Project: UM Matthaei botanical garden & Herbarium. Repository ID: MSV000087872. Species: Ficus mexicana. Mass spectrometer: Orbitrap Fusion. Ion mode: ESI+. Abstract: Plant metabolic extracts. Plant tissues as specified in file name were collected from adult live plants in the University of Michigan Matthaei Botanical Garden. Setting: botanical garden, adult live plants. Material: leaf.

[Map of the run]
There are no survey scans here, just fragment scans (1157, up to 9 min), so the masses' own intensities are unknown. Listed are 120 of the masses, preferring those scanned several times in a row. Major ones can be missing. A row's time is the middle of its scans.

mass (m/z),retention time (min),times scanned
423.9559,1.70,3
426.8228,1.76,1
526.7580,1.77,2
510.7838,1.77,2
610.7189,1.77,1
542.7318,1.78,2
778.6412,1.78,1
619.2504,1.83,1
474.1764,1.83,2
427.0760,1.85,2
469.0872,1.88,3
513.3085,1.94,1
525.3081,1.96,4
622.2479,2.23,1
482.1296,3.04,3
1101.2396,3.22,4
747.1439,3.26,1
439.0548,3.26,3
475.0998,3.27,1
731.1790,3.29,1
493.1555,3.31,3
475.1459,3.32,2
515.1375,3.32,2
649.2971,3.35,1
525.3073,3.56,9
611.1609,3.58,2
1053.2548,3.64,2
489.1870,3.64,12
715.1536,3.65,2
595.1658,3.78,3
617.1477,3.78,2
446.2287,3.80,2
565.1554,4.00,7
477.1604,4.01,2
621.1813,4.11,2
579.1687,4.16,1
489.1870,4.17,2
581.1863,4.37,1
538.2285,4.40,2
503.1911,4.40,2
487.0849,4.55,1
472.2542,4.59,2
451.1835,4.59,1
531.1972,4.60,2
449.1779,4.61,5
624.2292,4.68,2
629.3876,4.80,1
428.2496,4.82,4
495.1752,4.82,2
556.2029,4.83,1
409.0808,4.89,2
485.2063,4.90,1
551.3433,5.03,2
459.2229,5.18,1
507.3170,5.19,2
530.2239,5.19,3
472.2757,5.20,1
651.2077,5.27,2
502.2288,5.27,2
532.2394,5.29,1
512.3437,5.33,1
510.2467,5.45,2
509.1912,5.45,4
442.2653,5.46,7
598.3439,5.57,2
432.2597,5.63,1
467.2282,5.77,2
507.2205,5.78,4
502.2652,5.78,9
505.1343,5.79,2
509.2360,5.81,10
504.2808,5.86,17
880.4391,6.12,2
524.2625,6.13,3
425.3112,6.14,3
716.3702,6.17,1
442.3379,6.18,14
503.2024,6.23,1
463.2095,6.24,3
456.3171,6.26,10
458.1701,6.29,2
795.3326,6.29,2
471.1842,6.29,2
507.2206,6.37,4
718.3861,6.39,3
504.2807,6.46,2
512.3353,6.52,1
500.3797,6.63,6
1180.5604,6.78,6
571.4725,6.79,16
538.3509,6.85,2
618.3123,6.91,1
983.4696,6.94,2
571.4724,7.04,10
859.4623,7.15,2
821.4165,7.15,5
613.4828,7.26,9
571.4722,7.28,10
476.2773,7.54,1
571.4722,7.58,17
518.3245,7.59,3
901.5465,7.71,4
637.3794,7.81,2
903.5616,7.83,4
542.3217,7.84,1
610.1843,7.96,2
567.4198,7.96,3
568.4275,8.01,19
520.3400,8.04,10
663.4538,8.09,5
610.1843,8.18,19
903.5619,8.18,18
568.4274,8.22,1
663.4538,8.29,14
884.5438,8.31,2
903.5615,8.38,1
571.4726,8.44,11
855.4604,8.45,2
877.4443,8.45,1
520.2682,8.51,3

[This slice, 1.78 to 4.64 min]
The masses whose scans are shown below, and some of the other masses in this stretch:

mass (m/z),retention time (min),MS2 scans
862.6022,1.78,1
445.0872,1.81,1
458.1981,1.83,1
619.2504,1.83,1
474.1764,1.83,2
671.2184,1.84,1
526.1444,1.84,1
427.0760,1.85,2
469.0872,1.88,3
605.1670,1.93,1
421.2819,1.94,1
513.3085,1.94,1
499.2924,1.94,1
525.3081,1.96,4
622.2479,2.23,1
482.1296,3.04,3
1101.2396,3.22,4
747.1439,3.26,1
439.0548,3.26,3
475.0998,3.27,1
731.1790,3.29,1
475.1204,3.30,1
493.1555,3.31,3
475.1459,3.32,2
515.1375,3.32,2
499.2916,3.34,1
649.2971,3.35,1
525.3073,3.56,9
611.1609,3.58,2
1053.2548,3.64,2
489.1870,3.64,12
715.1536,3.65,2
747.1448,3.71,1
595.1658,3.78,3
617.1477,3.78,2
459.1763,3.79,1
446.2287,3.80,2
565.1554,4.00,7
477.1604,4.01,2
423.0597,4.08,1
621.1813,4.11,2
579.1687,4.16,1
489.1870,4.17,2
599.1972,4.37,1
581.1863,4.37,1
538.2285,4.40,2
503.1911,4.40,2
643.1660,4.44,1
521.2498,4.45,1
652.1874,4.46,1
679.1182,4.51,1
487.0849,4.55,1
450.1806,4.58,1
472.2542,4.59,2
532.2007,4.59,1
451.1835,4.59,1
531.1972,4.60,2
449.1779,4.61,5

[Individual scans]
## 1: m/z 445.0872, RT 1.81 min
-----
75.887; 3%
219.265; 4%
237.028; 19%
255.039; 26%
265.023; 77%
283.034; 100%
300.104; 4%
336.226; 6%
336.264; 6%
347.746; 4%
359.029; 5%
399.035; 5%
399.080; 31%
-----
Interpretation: Precursor loses C6H10O5 to 283.034, C6H12O6 to 265.023. No formula scored well. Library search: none.

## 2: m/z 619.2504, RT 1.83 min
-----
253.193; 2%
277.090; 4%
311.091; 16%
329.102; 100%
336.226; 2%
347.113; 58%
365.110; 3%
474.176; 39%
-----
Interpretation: Ion formula probably C30H39N2O12+. A better scan would help confirm this. (p = 0.71).
Peaks: 474.176 = C24H28NO9+ loss of C6H11NO3; 347.113 = C18H19O7+; 329.102 = C18H17O6+; 311.091 = C18H15O5+

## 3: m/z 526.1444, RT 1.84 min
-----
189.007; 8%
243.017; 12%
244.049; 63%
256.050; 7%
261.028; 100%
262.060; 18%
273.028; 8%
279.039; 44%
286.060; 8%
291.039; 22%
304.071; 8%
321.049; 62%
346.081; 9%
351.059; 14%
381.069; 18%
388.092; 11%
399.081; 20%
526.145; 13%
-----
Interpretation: Tentative formulas, best first: C16H34NO14P2+ 0.17; C21H30NNaO11P+ 0.16. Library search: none.

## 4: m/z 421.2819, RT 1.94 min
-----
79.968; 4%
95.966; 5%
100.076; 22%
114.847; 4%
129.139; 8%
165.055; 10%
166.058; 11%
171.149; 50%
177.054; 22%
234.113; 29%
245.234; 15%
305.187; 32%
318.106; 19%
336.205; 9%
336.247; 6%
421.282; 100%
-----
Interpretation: Ion formula probably C22H37N4O4+. (p = 0.85).
Peaks: 421.282 = C22H37N4O4+ (precursor); 336.205 = C18H28N2O4+•; 305.187 = C17H25N2O3+ loss of C5H12N2O; 245.234 = C12H29N4O+ loss of C10H8O3; 234.113 = C13H16NO3+ loss of C9H21N3O; 177.054 = C10H9O3+; 171.149 = C9H19N2O+; 165.055 = C9H9O3+; 129.139 = C7H17N2+; 100.076 = C5H10NO+

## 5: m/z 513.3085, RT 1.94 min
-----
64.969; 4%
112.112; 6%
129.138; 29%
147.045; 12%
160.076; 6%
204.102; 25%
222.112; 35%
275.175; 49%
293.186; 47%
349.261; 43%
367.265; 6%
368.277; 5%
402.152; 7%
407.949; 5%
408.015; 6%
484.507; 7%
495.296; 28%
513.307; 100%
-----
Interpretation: Ion C28H41N4O5+, likely [M+H]+ of C28H40N4O5; structure open. (p = 0.97).
Peaks: 513.307 = C28H41N4O5+ (precursor); 495.296 = C28H39N4O4+ loss of H2O; 367.265 = C25H35O2+ loss of C3H6N4O3; 349.261 = C19H33N4O2+ loss of C9H8O3; 293.186 = C16H25N2O3+; 275.175 = C16H23N2O2+; 204.102 = C12H14NO2+; 160.076 = C10H10NO+; 147.045 = C9H7O2+; 129.138 = C7H17N2+; 112.112 = C7H14N+

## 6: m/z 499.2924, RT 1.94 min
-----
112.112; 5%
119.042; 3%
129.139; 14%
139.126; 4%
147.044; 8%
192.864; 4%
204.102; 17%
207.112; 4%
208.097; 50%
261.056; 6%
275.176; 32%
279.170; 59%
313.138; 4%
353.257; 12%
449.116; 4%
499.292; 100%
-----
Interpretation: Ion C27H39N4O5+, likely [M+H]+ of C27H38N4O5; structure open. (p = 0.97).
Peaks: 499.292 = C27H39N4O5+ (precursor); 279.170 = C15H23N2O3+; 275.176 = C16H23N2O2+; 261.056 = C17H9O3+; 208.097 = C11H14NO3+; 204.102 = C12H14NO2+; 147.044 = C9H7O2+; 129.139 = C7H17N2+; 112.112 = C7H14N+

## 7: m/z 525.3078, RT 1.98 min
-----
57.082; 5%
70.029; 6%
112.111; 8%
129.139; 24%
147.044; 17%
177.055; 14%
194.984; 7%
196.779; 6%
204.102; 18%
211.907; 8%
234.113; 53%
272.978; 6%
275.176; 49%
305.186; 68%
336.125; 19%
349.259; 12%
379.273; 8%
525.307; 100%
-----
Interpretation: Ion C29H41N4O5+, likely [M+H]+ of C29H40N4O5; structure open. (p = 0.98).
Chance of each structure for C29H40N4O5 [M+H]+: 22% COc1cc(C=CC(=O)N(CCCNCCCCNCCCN)C(=O)C=Cc2ccc(O)cc2)ccc1O; 13% COc1cc(C=CC(=O)NCCCNCCCCNCCCNC(=O)C=Cc2ccc(O)cc2)ccc1O (in silico); 65% other
Peaks: 525.307 = C29H41N4O5+ (precursor); 349.259 = C19H33N4O2+ loss of C10H8O3; 305.186 = C17H25N2O3+; 275.176 = C16H23N2O2+; 234.113 = C13H16NO3+; 204.102 = C12H14NO2+; 177.055 = C10H9O3+; 147.044 = C9H7O2+; 129.139 = C7H17N2+; 112.111 = C7H14N+; 70.029 = C3H4NO+

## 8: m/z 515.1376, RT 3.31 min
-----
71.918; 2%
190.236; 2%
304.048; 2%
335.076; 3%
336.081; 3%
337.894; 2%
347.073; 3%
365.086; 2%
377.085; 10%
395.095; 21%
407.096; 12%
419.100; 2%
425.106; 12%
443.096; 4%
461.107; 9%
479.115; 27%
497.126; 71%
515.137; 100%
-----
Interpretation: Ion C20H28NaO14+, likely [M+Na]+ of C20H28O14; structure open. (p = 0.97).
Peaks: 515.137 = C20H28NaO14+ (precursor); 497.126 = C20H26NaO13+ loss of H2O; 425.106 = C17H22NaO11+ loss of C3H6O3; 395.095 = C16H20NaO10+ loss of C4H8O4

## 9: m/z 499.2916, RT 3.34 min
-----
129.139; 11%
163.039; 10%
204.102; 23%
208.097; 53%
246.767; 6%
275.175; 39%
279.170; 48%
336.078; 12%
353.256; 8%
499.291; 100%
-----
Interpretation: Ion C27H39N4O5+, likely [M+H]+ of C27H38N4O5; structure open. (p = 0.98).
Peaks: 499.291 = C27H39N4O5+ (precursor); 353.256 = C18H33N4O3+ loss of C9H6O2; 279.170 = C15H23N2O3+; 275.175 = C16H23N2O2+; 208.097 = C11H14NO3+; 204.102 = C12H14NO2+; 163.039 = C9H7O3+; 129.139 = C7H17N2+

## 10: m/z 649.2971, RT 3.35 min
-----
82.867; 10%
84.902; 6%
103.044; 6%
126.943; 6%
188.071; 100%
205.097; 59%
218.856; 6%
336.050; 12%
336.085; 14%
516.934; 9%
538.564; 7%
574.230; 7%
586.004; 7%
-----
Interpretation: Tentative formulas, best first: C32H45N2O12+ 0.12. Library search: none.

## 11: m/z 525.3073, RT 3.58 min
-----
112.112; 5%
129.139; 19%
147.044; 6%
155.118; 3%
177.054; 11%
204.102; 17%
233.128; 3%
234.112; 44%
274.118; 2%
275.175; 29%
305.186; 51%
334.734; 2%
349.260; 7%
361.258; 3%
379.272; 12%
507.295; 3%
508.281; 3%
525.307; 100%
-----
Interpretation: Ion C29H41N4O5+, likely [M+H]+ of C29H40N4O5; structure open. (p = 0.99).
Chance of each structure for C29H40N4O5 [M+H]+: 22% COc1cc(C=CC(=O)N(CCCNCCCCNCCCN)C(=O)C=Cc2ccc(O)cc2)ccc1O; 13% COc1cc(C=CC(=O)NCCCNCCCCNCCCNC(=O)C=Cc2ccc(O)cc2)ccc1O (in silico); 65% other
Peaks: 525.307 = C29H41N4O5+ (precursor); 508.281 = C29H38N3O5+ loss of NH3; 507.295 = C29H39N4O4+ loss of H2O; 379.272 = C20H35N4O3+ loss of C9H6O2; 349.260 = C19H33N4O2+ loss of C10H8O3; 305.186 = C17H25N2O3+; 275.175 = C16H23N2O2+; 234.112 = C13H16NO3+; 233.128 = C13H17N2O2+; 204.102 = C12H14NO2+; 177.054 = C10H9O3+; 155.118 = C8H15N2O+; 147.044 = C9H7O2+; 129.139 = C7H17N2+; 112.112 = C7H14N+

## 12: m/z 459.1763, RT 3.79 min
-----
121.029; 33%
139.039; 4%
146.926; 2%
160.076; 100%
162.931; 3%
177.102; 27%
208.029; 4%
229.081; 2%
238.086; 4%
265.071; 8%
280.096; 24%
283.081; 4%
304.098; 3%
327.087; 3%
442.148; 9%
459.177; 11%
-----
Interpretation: Ion formula probably C23H27N2O8+. (p = 0.80).
Peaks: 459.177 = C23H27N2O8+ (precursor); 442.148 = C23H24NO8+ loss of NH3; 283.081 = C13H15O7+ loss of C10H12N2O; 280.096 = C17H14NO3+ loss of C6H13NO5; 265.071 = C13H13O6+ loss of C10H14N2O2; 238.086 = C15H12NO2+; 177.102 = C10H13N2O+; 160.076 = C10H10NO+; 121.029 = C7H5O2+

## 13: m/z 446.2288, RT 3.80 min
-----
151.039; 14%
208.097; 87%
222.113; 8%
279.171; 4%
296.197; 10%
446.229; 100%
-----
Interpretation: Ion C23H32N3O6+, likely [M+H]+ of C23H31N3O6; structure open. (p = 0.94).
Chance of each structure for C23H31N3O6 [M+H]+: 14% COc1cc(C(=O)NCCCCNCCCNC(=O)c2ccc(O)c(OC)c2)ccc1O (in silico); 11% O=C(Cc1ccc(O)c(O)c1)NCCCCNCCCNC(=O)Cc1ccc(O)c(O)c1; 4% COc1cccc(C(=O)NCCCCNCCCNC(=O)c2cccc(OC)c2O)c1O (in silico); 71% other
Peaks: 446.229 = C23H32N3O6+ (precursor); 296.197 = C15H26N3O3+ loss of C8H6O3; 279.171 = C15H23N2O3+ loss of C8H9NO3; 222.113 = C12H16NO3+; 208.097 = C11H14NO3+; 151.039 = C8H7O3+

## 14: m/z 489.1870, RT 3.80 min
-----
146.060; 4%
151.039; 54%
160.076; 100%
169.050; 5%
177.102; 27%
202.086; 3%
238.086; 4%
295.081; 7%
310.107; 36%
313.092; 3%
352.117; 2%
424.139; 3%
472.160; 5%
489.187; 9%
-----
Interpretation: Ion C24H29N2O9+, likely [M+H]+ of C24H28N2O9; structure open. (p = 0.93).
Peaks: 489.187 = C24H29N2O9+ (precursor); 472.160 = C24H26NO9+ loss of NH3; 310.107 = C18H16NO4+ loss of C6H13NO5; 295.081 = C14H15O7+ loss of C10H14N2O2; 177.102 = C10H13N2O+; 169.050 = C8H9O4+; 160.076 = C10H10NO+; 151.039 = C8H7O3+

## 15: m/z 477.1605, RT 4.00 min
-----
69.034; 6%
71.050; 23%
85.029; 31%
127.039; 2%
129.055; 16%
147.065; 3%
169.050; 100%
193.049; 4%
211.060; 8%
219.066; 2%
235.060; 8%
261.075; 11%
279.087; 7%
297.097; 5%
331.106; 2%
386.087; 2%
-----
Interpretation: The ion is C20H29O13+. (p = 0.94). Class: Organooxygen compounds.
Peaks: 297.097 = C14H17O7+ loss of C6H12O6; 279.087 = C14H15O6+ loss of C6H14O7; 261.075 = C14H13O5+; 235.060 = C12H11O5+; 211.060 = C10H11O5+; 169.050 = C8H9O4+; 129.055 = C6H9O3+; 85.029 = C4H5O2+; 71.050 = C4H7O+; 69.034 = C4H5O+

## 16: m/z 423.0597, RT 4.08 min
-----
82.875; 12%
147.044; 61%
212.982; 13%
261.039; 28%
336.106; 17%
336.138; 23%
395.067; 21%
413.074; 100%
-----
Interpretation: Reads as calcium adduct ion (CaC17H19O10+). A better scan would help confirm this. (p = 0.71)

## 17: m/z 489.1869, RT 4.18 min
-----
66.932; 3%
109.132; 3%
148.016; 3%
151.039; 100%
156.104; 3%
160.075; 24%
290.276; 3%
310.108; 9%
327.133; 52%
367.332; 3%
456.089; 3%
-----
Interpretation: Precursor loses C6H10O5 to 327.133. Tentative formulas, best first: C24H29N2O9+ 0.59. If C24H29N2O9+: fragment formulas: 327.133 C18H19N2O4+, 310.108 C18H16NO4+, 160.075 C10H10NO+, 151.039 C8H7O3+. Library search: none.

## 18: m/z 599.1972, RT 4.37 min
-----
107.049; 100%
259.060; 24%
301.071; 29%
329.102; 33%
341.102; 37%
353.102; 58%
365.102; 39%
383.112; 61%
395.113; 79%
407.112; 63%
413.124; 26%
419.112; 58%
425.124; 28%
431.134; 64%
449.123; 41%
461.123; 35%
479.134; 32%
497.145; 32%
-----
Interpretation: Tentatively Phloretin + C-Hex, C-Hex, O=C(CCc1ccc(O)cc1)c1c(O)c(C2OC(CO)C(O)C(O)C2O)c(O)c(C2OC(CO)C(O)C(O)C2O)c1O (C27H34O15, [M+H]+). (p = 0.52). Class: Linear 1,3-diarylpropanoids.
Chance of each structure for C27H34O15 [M+H]+: 52% Phloretin + C-Hex, C-Hex, O=C(CCc1ccc(O)cc1)c1c(O)c(C2OC(CO)C(O)C(O)C2O)c(O)c(C2OC(CO)C(O)C(O)C2O)c1O; 3% O=C(CCc1cc(C2OC(CO)C(O)C(O)C2O)c(O)c(C2OC(CO)C(O)C(O)C2O)c1)c1c(O)cc(O)cc1O; 45% other
Peaks: 497.145 = C26H25O10+; 479.134 = C26H23O9+; 449.123 = C25H21O8+; 431.134 = C22H23O9+ loss of C5H12O6; 419.112 = C24H19O7+; 341.102 = C19H17O6+; 329.102 = C18H17O6+; 301.071 = C16H13O6+; 259.060 = C14H11O5+; 107.049 = C7H7O+

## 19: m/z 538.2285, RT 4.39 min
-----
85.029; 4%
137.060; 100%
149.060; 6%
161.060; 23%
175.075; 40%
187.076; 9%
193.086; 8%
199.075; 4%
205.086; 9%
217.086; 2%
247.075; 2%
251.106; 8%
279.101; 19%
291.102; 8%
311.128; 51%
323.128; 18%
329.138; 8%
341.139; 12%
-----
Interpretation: [M+NH4]+ of C26H32O11; a weak lead is COc1cc(C2Oc3c(OC)cc(C=CCO)cc3C2COC2OC(CO)C(O)C(O)C2O)ccc1O or something close to it. (p = 0.51). Class: 2-arylbenzofuran flavonoids.
Peaks: 341.139 = C20H21O5+ loss of C6H15NO6; 329.138 = C19H21O5+; 311.128 = C19H19O4+; 291.102 = C19H15O3+; 279.101 = C18H15O3+; 251.106 = C17H15O2+; 205.086 = C12H13O3+; 199.075 = C13H11O2+; 193.086 = C11H13O3+; 187.076 = C12H11O2+; 175.075 = C11H11O2+; 161.060 = C10H9O2+; 149.060 = C9H9O2+; 137.060 = C8H9O2+; 85.029 = C4H5O2+

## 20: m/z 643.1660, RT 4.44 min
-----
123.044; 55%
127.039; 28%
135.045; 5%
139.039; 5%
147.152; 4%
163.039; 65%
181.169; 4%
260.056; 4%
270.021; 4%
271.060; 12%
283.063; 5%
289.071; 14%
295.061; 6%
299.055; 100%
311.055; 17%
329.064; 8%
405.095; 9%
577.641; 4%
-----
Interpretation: Ion C31H31O15+, likely [M+H]+ of C31H30O15; structure open. (p = 0.95).
Peaks: 405.095 = C23H17O7+; 329.064 = C17H13O7+; 311.055 = C17H11O6+; 299.055 = C16H11O6+; 295.061 = C17H11O5+; 289.071 = C15H13O6+; 271.060 = C15H11O5+; 163.039 = C9H7O3+; 139.039 = C7H7O3+; 135.045 = C8H7O2+; 127.039 = C6H7O3+; 123.044 = C7H7O2+

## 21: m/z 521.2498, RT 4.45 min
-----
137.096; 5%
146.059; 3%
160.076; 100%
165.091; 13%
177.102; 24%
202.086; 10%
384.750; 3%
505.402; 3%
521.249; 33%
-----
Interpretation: Ion formula probably C26H37N2O9+. (p = 0.51).
Chance of each structure for C26H33NO9 [M+NH4]+: 20% COC(C(=O)N1C(=O)OC(c2ccccc2)C1C)C(OC(C)=O)C(=O)C=CC(=O)CCCCCCO; 80% other
Peaks: 521.249 = C26H37N2O9+ (precursor); 202.086 = C12H12NO2+; 177.102 = C10H13N2O+; 165.091 = C10H13O2+; 160.076 = C10H10NO+; 137.096 = C9H13O+

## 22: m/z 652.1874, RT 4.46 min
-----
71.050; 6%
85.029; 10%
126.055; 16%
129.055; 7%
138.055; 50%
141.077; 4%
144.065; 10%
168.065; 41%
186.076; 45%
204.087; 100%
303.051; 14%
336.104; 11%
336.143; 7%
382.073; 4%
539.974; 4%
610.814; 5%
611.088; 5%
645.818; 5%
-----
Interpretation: Ion C29H34NO16+, likely [M+H]+ of C29H33NO16; structure open. (p = 0.96). Class: Flavonoids.
Peaks: 336.143 = C17H22NO6+; 336.104 = C23H14NO2+; 303.051 = C15H11O7+; 204.087 = C8H14NO5+; 186.076 = C8H12NO4+; 168.065 = C8H10NO3+; 144.065 = C6H10NO3+; 138.055 = C7H8NO2+; 129.055 = C6H9O3+; 126.055 = C6H8NO2+; 85.029 = C4H5O2+; 71.050 = C4H7O+

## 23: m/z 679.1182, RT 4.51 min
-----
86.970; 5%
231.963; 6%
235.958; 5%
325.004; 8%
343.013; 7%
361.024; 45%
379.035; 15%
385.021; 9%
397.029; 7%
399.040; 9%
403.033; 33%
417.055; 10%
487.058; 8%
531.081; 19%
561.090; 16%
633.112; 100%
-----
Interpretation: Precursor loses CH2O2 to 633.112. Tentative formulas, best first: C34H28N2NaO8S2+ 0.08. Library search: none.

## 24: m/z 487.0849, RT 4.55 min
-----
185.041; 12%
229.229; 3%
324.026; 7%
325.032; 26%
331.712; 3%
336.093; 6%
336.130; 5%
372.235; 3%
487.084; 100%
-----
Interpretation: [M+Na]+ of C21H20O12; a weak lead is Hyperoside, O=c1c(OC2OC(CO)C(O)C(O)C2O)c(-c2ccc(O)c(O)c2)oc2cc(O)cc(O)c12 or something close to it. (p = 0.62).
Peaks: 487.084 = C21H20NaO12+ (precursor); 325.032 = C15H10NaO7+ loss of C6H10O5; 324.026 = C15H9NaO7+•; 185.041 = C6H10NaO5+

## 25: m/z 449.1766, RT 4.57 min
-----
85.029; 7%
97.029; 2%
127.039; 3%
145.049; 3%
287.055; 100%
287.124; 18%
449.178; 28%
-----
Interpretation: The ion is C21H30NaO9+. A better scan would help confirm this.

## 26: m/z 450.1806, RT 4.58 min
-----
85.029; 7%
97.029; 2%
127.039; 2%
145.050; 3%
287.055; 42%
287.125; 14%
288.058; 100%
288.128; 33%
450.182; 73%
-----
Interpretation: The ion is C21H30NaO9+. The selected precursor is its M+1 isotope peak.

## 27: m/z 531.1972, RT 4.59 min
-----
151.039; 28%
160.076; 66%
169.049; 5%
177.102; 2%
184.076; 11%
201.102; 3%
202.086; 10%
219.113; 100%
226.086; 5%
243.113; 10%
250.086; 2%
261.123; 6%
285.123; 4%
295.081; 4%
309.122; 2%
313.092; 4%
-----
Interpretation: Ion C26H31N2O10+, likely [M+H]+ of C26H30N2O10; structure open. (p = 0.98).
Chance of each structure for C26H30N2O10 [M+H]+: 11% COc1cc(C(=O)OCC2OC(Oc3ccc4[nH]cc(CCNC(C)=O)c4c3)C(O)C(O)C2O)ccc1O (in silico); 89% other
Peaks: 295.081 = C14H15O7+; 261.123 = C14H17N2O3+; 243.113 = C14H15N2O2+; 226.086 = C14H12NO2+; 219.113 = C12H15N2O2+; 202.086 = C12H12NO2+; 184.076 = C12H10NO+; 169.049 = C8H9O4+; 160.076 = C10H10NO+; 151.039 = C8H7O3+

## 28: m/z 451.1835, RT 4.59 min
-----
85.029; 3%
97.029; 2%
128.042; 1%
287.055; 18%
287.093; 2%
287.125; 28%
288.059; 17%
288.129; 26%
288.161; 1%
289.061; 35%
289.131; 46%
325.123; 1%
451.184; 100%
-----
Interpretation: Precursor loses C6H10O5 to 289.131. Low-mass fragments fit 85.029 C4H5O2+. No formula scored well. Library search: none.

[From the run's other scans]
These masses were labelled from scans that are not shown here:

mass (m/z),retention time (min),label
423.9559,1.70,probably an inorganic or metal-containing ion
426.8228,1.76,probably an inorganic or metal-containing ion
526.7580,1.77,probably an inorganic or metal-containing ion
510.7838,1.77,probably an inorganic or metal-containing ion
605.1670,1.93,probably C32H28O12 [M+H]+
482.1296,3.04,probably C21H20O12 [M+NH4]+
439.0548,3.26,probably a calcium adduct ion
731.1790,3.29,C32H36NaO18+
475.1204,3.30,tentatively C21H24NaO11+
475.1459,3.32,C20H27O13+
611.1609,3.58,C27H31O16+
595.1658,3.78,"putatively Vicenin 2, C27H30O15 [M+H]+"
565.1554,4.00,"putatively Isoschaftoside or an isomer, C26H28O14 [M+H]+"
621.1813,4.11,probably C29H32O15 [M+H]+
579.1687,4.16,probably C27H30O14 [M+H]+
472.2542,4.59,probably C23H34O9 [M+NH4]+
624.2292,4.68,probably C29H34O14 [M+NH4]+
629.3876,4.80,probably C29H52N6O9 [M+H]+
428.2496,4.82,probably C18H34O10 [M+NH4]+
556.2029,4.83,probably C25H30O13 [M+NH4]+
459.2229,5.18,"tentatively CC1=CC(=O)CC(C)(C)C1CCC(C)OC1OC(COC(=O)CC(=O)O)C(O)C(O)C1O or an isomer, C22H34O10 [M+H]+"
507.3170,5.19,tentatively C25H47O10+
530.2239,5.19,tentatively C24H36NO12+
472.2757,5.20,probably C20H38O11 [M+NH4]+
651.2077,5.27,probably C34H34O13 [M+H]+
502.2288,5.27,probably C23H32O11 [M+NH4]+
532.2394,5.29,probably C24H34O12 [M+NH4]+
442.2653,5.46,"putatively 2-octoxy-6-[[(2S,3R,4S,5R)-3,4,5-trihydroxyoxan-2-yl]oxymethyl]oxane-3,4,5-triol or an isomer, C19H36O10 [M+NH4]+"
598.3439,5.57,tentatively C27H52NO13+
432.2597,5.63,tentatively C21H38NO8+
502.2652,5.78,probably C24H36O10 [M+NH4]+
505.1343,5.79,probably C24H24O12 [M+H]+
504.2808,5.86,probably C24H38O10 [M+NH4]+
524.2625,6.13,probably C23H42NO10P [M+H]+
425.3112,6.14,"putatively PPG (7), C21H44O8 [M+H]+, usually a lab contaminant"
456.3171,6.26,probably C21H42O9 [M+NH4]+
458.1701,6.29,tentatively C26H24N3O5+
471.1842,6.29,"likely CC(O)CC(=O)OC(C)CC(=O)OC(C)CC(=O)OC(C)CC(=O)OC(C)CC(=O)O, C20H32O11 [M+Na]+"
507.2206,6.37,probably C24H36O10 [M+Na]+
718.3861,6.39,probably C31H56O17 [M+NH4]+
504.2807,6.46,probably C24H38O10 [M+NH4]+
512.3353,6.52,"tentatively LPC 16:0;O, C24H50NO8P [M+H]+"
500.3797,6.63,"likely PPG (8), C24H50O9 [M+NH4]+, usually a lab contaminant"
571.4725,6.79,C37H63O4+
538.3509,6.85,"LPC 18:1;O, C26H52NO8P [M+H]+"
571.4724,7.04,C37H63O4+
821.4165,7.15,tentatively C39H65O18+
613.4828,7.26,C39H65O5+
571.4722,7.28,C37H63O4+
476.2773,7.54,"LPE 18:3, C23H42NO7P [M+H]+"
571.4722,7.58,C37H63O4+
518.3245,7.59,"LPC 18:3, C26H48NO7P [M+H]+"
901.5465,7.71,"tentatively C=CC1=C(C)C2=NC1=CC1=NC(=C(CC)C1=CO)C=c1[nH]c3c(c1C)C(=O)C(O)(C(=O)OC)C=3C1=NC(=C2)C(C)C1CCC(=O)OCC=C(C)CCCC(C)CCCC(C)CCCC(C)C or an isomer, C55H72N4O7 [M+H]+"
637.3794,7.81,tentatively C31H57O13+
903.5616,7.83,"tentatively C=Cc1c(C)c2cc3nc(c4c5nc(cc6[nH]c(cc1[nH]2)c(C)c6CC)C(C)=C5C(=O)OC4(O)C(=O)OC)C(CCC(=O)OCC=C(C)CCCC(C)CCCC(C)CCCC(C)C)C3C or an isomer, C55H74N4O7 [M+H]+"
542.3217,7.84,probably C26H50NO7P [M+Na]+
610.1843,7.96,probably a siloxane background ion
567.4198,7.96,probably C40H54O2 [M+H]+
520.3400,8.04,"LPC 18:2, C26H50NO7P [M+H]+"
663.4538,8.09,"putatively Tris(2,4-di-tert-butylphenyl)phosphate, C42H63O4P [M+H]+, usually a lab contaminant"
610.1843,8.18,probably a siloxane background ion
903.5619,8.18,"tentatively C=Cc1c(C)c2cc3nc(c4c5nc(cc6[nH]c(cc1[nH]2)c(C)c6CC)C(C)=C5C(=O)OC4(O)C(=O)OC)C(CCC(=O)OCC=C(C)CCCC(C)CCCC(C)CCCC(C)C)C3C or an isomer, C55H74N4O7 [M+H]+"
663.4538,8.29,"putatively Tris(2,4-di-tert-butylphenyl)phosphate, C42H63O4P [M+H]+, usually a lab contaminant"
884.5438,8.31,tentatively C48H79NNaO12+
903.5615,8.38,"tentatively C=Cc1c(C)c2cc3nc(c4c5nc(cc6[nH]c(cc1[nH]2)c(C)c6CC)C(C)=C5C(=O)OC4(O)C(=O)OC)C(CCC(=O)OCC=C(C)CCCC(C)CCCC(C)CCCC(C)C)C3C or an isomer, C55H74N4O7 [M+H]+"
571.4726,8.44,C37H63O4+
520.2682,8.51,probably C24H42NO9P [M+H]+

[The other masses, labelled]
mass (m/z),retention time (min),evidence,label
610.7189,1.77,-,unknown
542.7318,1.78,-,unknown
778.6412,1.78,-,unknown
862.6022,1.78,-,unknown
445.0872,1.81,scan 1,unknown
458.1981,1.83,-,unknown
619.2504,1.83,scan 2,tentatively C30H39N2O12+
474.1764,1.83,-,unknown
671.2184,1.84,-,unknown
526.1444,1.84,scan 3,unknown
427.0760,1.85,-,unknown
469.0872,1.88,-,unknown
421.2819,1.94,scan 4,tentatively C22H37N4O4+
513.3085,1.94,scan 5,probably C28H40N4O5 [M+H]+
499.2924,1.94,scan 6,probably C27H38N4O5 [M+H]+
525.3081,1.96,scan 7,probably C29H40N4O5 [M+H]+
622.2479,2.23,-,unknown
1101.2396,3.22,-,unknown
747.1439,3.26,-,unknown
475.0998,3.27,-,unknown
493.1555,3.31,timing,probably [M+H]+ of the molecule that gives 515.1375 (C20H28O14)
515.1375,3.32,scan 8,probably C20H28O14 [M+Na]+
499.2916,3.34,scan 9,probably C27H38N4O5 [M+H]+
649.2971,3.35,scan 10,unknown
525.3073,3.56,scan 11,probably C29H40N4O5 [M+H]+
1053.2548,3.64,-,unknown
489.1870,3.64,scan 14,probably C24H28N2O9 [M+H]+
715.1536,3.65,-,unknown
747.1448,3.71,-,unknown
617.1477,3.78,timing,probably [M+Na]+ of the molecule that gives 595.1658 (putatively Vicenin 2)
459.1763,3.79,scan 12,tentatively C23H27N2O8+
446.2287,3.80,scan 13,probably C23H31N3O6 [M+H]+
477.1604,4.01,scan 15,C20H29O13+
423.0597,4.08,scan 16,probably a calcium adduct ion
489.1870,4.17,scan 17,unknown
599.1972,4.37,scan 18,"tentatively Phloretin + C-Hex, C-Hex, C27H34O15 [M+H]+"
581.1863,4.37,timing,"probably [M+H-H2O]+ of the molecule that gives 599.1972 (tentatively Phloretin + C-Hex, C-Hex)"
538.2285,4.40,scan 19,"tentatively COc1cc(C2Oc3c(OC)cc(C=CCO)cc3C2COC2OC(CO)C(O)C(O)C2O)ccc1O or an isomer, C26H32O11 [M+NH4]+"
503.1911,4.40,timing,probably [M+H-H2O]+ of the molecule that gives 538.2285 (C26H32O11)
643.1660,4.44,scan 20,probably C31H30O15 [M+H]+
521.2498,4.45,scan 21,tentatively C26H37N2O9+
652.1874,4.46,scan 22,probably C29H33NO16 [M+H]+
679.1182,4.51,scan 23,unknown
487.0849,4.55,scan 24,"tentatively Hyperoside or an isomer, C21H20O12 [M+Na]+"
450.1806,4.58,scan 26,perhaps an isotope peak of C21H30NaO9+
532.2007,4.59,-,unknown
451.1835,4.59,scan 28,unknown
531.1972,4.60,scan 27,probably C26H30N2O10 [M+H]+
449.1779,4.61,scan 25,probably C21H30NaO9+
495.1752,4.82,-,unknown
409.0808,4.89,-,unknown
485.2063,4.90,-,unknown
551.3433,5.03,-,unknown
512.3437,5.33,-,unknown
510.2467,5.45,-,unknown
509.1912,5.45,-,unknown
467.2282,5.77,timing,probably [M+H-H2O]+ of the molecule that gives 502.2652 (C24H36O10)
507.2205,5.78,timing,probably [M+Na]+ of the molecule that gives 502.2652 (C24H36O10)
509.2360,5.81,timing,probably [M+Na]+ of the molecule that gives 504.2808 (C24H38O10)
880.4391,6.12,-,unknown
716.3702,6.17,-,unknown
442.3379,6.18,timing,"probably [M+NH4]+ of the molecule that gives 425.3112 (putatively PPG (7)), usually a lab contaminant"
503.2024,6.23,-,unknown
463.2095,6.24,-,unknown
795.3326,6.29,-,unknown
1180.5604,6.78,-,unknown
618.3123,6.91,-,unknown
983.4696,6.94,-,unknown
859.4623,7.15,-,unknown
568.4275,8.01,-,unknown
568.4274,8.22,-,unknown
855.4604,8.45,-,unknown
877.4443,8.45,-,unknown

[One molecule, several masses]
- At 3.32 min, 2 masses probably come from one molecule, C20H28O14: 515.1375 [M+Na]+ and 493.1555 [M+H]+.
- At 3.78 min, 2 masses probably come from one molecule, putatively Vicenin 2 (C27H30O15): 595.1658 [M+H]+ and 617.1477 [M+Na]+.
- At 4.37 min, 2 masses probably come from one molecule, tentatively Phloretin + C-Hex, C-Hex (C27H34O15): 599.1972 [M+H]+ and 581.1863 [M+H-H2O]+.
- At 4.40 min, 2 masses probably come from one molecule, tentatively COc1cc(C2Oc3c(OC)cc(C=CCO)cc3C2COC2OC(CO)C(O)C(O)C2O)ccc1O or an isomer (C26H32O11): 538.2285 [M+NH4]+ and 503.1911 [M+H-H2O]+.
- At 5.78 min, 3 masses probably come from one molecule, C24H36O10: 502.2652 [M+NH4]+, 507.2205 [M+Na]+ and 467.2282 [M+H-H2O]+.
- At 5.86 min, 2 masses probably come from one molecule, C24H38O10: 504.2808 [M+NH4]+ and 509.2360 [M+Na]+.
- At 6.14 min, 2 masses probably come from one molecule, putatively PPG (7) (C21H44O8), usually a lab contaminant: 425.3112 [M+H]+ and 442.3379 [M+NH4]+.